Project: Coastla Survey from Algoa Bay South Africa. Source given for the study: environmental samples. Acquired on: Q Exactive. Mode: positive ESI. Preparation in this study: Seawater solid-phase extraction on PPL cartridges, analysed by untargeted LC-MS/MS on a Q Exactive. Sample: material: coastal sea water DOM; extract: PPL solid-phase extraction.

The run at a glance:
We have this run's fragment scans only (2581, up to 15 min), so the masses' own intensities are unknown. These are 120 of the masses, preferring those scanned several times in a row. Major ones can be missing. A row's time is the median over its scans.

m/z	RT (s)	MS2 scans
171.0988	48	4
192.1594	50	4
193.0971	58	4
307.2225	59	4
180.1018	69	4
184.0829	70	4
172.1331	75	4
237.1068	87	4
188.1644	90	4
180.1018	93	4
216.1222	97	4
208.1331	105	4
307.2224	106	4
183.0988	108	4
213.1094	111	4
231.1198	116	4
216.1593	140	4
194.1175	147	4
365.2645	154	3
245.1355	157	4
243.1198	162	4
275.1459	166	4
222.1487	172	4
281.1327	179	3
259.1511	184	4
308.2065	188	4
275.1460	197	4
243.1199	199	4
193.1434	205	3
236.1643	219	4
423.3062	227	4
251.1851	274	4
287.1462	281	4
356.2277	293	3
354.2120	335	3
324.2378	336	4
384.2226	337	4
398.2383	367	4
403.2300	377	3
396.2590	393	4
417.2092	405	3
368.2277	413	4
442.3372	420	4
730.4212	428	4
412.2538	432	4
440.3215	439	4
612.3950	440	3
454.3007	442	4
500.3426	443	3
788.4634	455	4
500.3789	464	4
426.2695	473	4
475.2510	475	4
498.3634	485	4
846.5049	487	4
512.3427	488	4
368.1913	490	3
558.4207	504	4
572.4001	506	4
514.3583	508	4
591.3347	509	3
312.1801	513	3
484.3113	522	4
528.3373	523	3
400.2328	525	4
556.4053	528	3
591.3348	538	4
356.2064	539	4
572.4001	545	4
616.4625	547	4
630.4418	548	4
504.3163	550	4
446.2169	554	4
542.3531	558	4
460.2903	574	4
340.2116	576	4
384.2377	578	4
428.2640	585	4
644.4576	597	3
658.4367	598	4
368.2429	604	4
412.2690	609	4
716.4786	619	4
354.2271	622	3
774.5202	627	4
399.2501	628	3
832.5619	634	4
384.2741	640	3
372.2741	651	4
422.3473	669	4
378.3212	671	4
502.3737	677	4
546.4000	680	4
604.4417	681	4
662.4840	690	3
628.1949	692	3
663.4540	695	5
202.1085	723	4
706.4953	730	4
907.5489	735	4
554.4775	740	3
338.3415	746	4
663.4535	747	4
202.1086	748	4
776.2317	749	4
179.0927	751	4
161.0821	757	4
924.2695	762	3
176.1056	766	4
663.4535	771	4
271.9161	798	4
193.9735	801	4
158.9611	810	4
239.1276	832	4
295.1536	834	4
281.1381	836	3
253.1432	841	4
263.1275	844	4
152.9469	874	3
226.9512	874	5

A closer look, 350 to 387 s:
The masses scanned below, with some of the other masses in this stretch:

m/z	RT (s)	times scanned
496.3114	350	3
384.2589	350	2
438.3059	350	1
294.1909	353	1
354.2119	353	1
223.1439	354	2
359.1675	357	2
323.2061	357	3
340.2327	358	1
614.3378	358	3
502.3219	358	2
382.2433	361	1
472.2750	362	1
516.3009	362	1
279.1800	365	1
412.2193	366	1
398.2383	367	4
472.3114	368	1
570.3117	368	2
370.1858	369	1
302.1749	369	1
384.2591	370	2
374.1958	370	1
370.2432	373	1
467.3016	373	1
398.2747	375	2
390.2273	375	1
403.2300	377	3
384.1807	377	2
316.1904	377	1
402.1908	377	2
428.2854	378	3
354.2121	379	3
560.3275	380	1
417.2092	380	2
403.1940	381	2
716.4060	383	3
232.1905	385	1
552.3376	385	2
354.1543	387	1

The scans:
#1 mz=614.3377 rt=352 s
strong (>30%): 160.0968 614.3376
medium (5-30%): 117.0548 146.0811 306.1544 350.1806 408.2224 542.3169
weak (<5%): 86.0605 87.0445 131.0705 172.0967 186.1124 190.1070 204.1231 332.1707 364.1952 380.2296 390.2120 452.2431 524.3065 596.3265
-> Assigned product ions: 542.3169 C24H48NO12+, 408.2224 C18H34NO9+, 306.1544 C13H24NO7+, 160.0968 C7H14NO3+, 146.0811 C6H12NO3+, 117.0548 C5H9O3+. Ion formula probably C27H52NO14+. Confidence 0.64.

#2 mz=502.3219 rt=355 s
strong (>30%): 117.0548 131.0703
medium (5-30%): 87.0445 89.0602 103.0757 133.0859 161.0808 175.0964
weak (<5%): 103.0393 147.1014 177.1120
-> Assigned product ions: 131.0703 C6H11O3+, 117.0548 C5H9O3+. Ion C22H48NO11+, likely [M+NH4]+ of C22H44O11; structure open. Confidence 0.99.
Ranked candidates for C22H44O11 [M+NH4]+:
- COC(=O)COCCOCCOCCOCCOCCOCCOCCOCCOC(C)C 0.23
- CCOCCOCCOCCOCCOCCOCCOCCOCCOCCC(=O)OC 0.18
- CCOC(=O)CCOCCOCCOCCOCCOCCOCCOCCOCCOC 0.09
- not listed 0.50

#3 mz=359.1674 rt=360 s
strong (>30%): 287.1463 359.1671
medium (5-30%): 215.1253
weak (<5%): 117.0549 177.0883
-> Ion C15H28NaO8+, likely [M+Na]+ of C15H28O8; structure open. Confidence 0.98.
Ranked candidates for C15H28O8 [M+Na]+:
- C=COCCOCCOCCOCCOCCOCCC(=O)O 0.12
- not listed 0.88

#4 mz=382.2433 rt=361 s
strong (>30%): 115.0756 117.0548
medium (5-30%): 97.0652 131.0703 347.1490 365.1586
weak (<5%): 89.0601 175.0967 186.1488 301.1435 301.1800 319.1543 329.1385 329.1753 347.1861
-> Assigned ions: 117.0548 C5H9O3+, 115.0756 C6H11O2+, 97.0652 C6H9O+. Ion C17H36NO8+, likely [M+NH4]+ of C17H32O8; structure open. Confidence 0.92.

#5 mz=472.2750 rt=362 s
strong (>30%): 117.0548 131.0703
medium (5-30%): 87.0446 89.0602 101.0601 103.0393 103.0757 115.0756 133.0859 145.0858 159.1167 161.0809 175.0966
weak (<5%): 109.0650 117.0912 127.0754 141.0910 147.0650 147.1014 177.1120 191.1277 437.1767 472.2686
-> Assigned ions: 131.0703 C6H11O3+, 117.0548 C5H9O3+. Ion C20H42NO11+, likely [M+NH4]+ of C20H38O11; structure open. Confidence 0.96.
Ranked candidates for C20H38O11 [M+NH4]+:
- CCOC(=O)CCOCCOCCOCCOCCOCCOCCOCC(=O)OC 0.17
- COC(=O)CCOCCOCCOCCOCCOCCOCCOCCC(=O)OC 0.16
- CCOC(=O)COCCOCCOCCOCCOCCOCCOCC(=O)OCC 0.09
- not listed 0.58

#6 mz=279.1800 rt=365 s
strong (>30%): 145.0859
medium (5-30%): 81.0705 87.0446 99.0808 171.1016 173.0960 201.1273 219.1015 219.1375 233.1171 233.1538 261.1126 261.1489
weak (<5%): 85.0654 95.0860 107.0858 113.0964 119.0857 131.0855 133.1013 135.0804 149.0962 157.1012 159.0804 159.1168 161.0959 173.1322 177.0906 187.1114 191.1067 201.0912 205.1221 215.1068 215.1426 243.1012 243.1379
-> Peaks explained: 145.0859 C7H13O3+, 87.0446 C4H7O2+. Ion C13H27O6+, likely [M+H]+ of C13H26O6; structure open. Confidence 0.87.

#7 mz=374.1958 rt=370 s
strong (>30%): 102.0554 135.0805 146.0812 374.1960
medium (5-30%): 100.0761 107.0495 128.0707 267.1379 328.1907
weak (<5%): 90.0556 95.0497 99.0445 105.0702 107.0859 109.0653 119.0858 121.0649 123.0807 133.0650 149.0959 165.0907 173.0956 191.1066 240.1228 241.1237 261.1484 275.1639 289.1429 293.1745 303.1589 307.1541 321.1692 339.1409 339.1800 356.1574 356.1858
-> Fragment formulas: 135.0805 C9H11O+, 102.0554 C4H8NO2+. Ion C21H28NO5+, likely [M+H]+ of C21H27NO5; structure open. Confidence 0.97.

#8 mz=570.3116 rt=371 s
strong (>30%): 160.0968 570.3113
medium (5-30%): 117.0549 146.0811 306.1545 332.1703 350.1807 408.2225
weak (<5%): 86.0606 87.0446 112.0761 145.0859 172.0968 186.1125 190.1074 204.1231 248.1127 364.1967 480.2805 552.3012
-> Candidate ion formulas, none certain: C25H48NO13+ 0.84. If C25H48NO13+: assigned ions: 306.1545 C13H24NO7+, 160.0968 C7H14NO3+, 117.0549 C5H9O3+.

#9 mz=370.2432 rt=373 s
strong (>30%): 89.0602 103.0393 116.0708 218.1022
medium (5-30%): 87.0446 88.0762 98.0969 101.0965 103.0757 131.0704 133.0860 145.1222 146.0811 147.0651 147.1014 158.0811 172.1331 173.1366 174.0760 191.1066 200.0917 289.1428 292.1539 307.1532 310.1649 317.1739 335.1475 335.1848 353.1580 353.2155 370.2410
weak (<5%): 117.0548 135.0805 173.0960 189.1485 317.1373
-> Candidate ion formulas, none certain: C16H36NO8+ 0.82. If C16H36NO8+: fragment formulas: 172.1331 C9H18NO2+, 147.1014 C7H15O3+, 145.1222 C8H17O2+, 103.0757 C5H11O2+, 103.0393 C4H7O3+, 89.0602 C4H9O2+.

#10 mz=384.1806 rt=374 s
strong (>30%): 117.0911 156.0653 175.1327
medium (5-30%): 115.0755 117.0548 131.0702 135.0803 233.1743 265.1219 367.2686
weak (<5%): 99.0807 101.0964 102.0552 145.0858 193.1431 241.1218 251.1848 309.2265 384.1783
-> Ion formula probably C22H26NO5+. Another ion of the same compound would help confirm this. Confidence 0.85.

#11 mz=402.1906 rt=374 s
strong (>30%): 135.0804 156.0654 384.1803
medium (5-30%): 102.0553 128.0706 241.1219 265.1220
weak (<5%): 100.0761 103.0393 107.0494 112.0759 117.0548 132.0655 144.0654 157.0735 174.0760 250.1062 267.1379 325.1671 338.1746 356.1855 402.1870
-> Assigned product ions: 384.1803 C22H26NO5+, 156.0654 C7H10NO3+, 135.0804 C9H11O+. Ion C22H28NO6+, likely [M+H]+ of C22H27NO6; structure open. Confidence 0.96.

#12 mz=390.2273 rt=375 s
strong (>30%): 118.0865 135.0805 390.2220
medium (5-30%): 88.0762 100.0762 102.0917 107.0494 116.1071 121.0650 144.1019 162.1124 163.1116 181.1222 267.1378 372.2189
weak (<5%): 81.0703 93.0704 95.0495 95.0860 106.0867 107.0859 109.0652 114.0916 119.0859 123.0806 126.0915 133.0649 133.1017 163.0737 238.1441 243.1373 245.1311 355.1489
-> Assigned product ions: 181.1222 C11H17O2+, 162.1124 C7H16NO3+, 144.1019 C7H14NO2+, 135.0805 C9H11O+, 121.0650 C8H9O+, 118.0865 C5H12NO2+. Composition C22H32NO5+; not identified further. Confidence 0.98.

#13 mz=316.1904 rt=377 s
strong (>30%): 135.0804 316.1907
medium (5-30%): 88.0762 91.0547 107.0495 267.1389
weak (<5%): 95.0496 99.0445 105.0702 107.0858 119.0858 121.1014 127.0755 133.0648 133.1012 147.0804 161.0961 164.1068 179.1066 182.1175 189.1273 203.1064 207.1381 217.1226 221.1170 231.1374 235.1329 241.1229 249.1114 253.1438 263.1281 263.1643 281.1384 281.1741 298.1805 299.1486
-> Assigned product ions: 135.0804 C9H11O+, 88.0762 C4H10NO+. Ion C19H26NO3+, likely [M+H]+ of C19H25NO3; structure open. Confidence 0.95.
Ranked candidates for C19H25NO3 [M+H]+:
- CNCC(O)COc1ccc(C(C)(C)c2ccc(O)cc2)cc1 (in silico) 0.21
- not listed 0.79

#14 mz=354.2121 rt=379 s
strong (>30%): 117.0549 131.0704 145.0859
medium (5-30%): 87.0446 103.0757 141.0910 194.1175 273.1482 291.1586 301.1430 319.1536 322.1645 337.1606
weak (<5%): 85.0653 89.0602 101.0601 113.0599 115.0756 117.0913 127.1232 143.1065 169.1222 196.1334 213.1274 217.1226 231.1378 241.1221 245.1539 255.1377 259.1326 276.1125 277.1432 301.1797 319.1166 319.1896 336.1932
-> Fragments: 145.0859 C7H13O3+, 141.0910 C8H13O2+, 131.0704 C6H11O3+, 117.0549 C5H9O3+. Ion formula probably C15H32NO8+. Confidence 0.64.

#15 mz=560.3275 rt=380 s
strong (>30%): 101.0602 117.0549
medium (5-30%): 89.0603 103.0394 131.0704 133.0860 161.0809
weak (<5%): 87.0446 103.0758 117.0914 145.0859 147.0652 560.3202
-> Assigned product ions: 161.0809 C7H13O4+, 131.0704 C6H11O3+, 117.0549 C5H9O3+, 103.0394 C4H7O3+, 101.0602 C5H9O2+, 89.0603 C4H9O2+. Ion C24H50NO13+, likely [M+NH4]+ of C24H46O13; structure open. Confidence 0.96. Likely class: Carboxylic acids and derivatives.
Ranked candidates for C24H46O13 [M+NH4]+:
- CCOC(=O)CCOCCOCCOCCOCCOCCOCCOCCOCCOCC(=O)OC 0.10
- COC(=O)CCCOCCOCCOCCOCCOCCOCCOCCOCCOCC(=O)OC (in silico) 0.04
- COC(=O)COCCOCCOCCOCCOCCOCCOCCOCCOCCOCC(C)=O (in silico) 0.03
- not listed 0.83

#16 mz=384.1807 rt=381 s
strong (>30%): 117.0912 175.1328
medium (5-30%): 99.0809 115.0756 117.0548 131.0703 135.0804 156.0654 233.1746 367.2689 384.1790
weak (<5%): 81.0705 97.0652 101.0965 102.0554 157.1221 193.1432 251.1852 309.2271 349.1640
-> Ion formula probably C22H26NO5+. Another ion of the same compound would help confirm this. Confidence 0.79.

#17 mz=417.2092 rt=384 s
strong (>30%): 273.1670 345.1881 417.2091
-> Peaks explained: 345.1881 C15H30NaO7+, 273.1670 C12H26NaO5+. Ion C18H34NaO9+, likely [M+Na]+ of C18H34O9; structure open. Confidence 0.78.
Ranked candidates for C18H34O9 [M+Na]+:
- C=CCOCCOCCOCCOCCOCCOCCOCCC(=O)O 0.09
- CCCCOCCOCCOCCOCCOCCC(=O)OCCC(=O)O (in silico) 0.04
- not listed 0.87

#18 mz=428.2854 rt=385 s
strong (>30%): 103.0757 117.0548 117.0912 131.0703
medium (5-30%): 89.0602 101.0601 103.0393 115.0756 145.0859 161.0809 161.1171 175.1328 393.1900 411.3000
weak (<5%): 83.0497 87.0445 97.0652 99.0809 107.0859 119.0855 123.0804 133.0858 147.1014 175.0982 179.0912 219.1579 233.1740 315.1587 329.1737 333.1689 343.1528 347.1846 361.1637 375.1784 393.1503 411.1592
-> Peaks explained: 161.0809 C7H13O4+, 145.0859 C7H13O3+, 131.0703 C6H11O3+, 117.0912 C6H13O2+, 117.0548 C5H9O3+, 103.0757 C5H11O2+. Ion C19H42NO9+, likely [M+NH4]+ of C19H38O9; structure open. Confidence 0.83.
Ranked candidates for C19H38O9 [M+NH4]+:
- COC(=O)CCOCCOCCOCCOCCOCCOCCOC(C)C 0.18
- CCOCCOCCOCCOCCOCCOCCOCCC(=O)OCC 0.14
- not listed 0.68

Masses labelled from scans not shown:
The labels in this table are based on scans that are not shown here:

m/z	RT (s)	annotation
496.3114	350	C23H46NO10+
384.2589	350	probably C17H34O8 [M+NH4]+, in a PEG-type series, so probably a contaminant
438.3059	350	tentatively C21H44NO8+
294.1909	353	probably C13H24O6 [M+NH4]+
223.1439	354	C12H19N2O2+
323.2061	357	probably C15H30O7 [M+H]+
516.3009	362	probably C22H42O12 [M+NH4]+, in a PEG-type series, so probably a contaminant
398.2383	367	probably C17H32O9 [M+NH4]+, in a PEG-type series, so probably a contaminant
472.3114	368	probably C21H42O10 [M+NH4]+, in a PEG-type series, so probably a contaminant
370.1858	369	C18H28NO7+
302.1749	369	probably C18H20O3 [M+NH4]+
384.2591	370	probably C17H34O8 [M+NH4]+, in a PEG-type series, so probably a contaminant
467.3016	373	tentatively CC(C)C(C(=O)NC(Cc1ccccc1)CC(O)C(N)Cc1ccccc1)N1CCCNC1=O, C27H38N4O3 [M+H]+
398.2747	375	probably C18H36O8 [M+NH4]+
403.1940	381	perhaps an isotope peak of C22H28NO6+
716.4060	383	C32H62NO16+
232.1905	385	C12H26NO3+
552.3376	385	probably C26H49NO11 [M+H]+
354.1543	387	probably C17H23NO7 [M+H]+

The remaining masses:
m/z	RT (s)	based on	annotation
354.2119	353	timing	probably [M+NH4]+ of the molecule that gives 359.1675 (C15H28O8)
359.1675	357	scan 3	probably C15H28O8 [M+Na]+
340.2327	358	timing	probably [M+NH4]+ of the molecule that gives 323.2061 (C15H30O7)
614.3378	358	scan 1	tentatively C27H52NO14+
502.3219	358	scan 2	probably C22H44O11 [M+NH4]+, in a PEG-type series, so probably a contaminant
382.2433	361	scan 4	probably C17H32O8 [M+NH4]+
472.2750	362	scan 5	probably C20H38O11 [M+NH4]+, in a PEG-type series, so probably a contaminant
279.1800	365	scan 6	probably C13H26O6 [M+H]+
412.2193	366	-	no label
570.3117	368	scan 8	no label
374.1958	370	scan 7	probably C21H27NO5 [M+H]+
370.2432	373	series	likely a PEG-type polymer or detergent, in a series 44.026 Da apart in neutral mass
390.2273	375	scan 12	C22H32NO5+
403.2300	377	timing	probably [M+Na]+ of the molecule that gives 398.2747 (C18H36O8)
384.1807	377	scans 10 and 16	tentatively C22H26NO5+
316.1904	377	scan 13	probably C19H25NO3 [M+H]+
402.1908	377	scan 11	probably C22H27NO6 [M+H]+
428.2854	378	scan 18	probably C19H38O9 [M+NH4]+, in a PEG-type series, so probably a contaminant
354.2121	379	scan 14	tentatively C15H32NO8+, in a PEG-type series, so probably a contaminant
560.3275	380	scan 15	probably C24H46O13 [M+NH4]+, in a PEG-type series, so probably a contaminant
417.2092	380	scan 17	probably C18H34O9 [M+Na]+

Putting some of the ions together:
- At 357 s, 2 masses probably come from one molecule, C15H28O8: 359.1675 [M+Na]+ and 354.2119 [M+NH4]+.
- At 357 s, 2 masses probably come from one molecule, C15H30O7: 323.2061 [M+H]+ and 340.2327 [M+NH4]+.
- At 375 s, 2 masses probably come from one molecule, C18H36O8: 398.2747 [M+NH4]+ and 403.2300 [M+Na]+.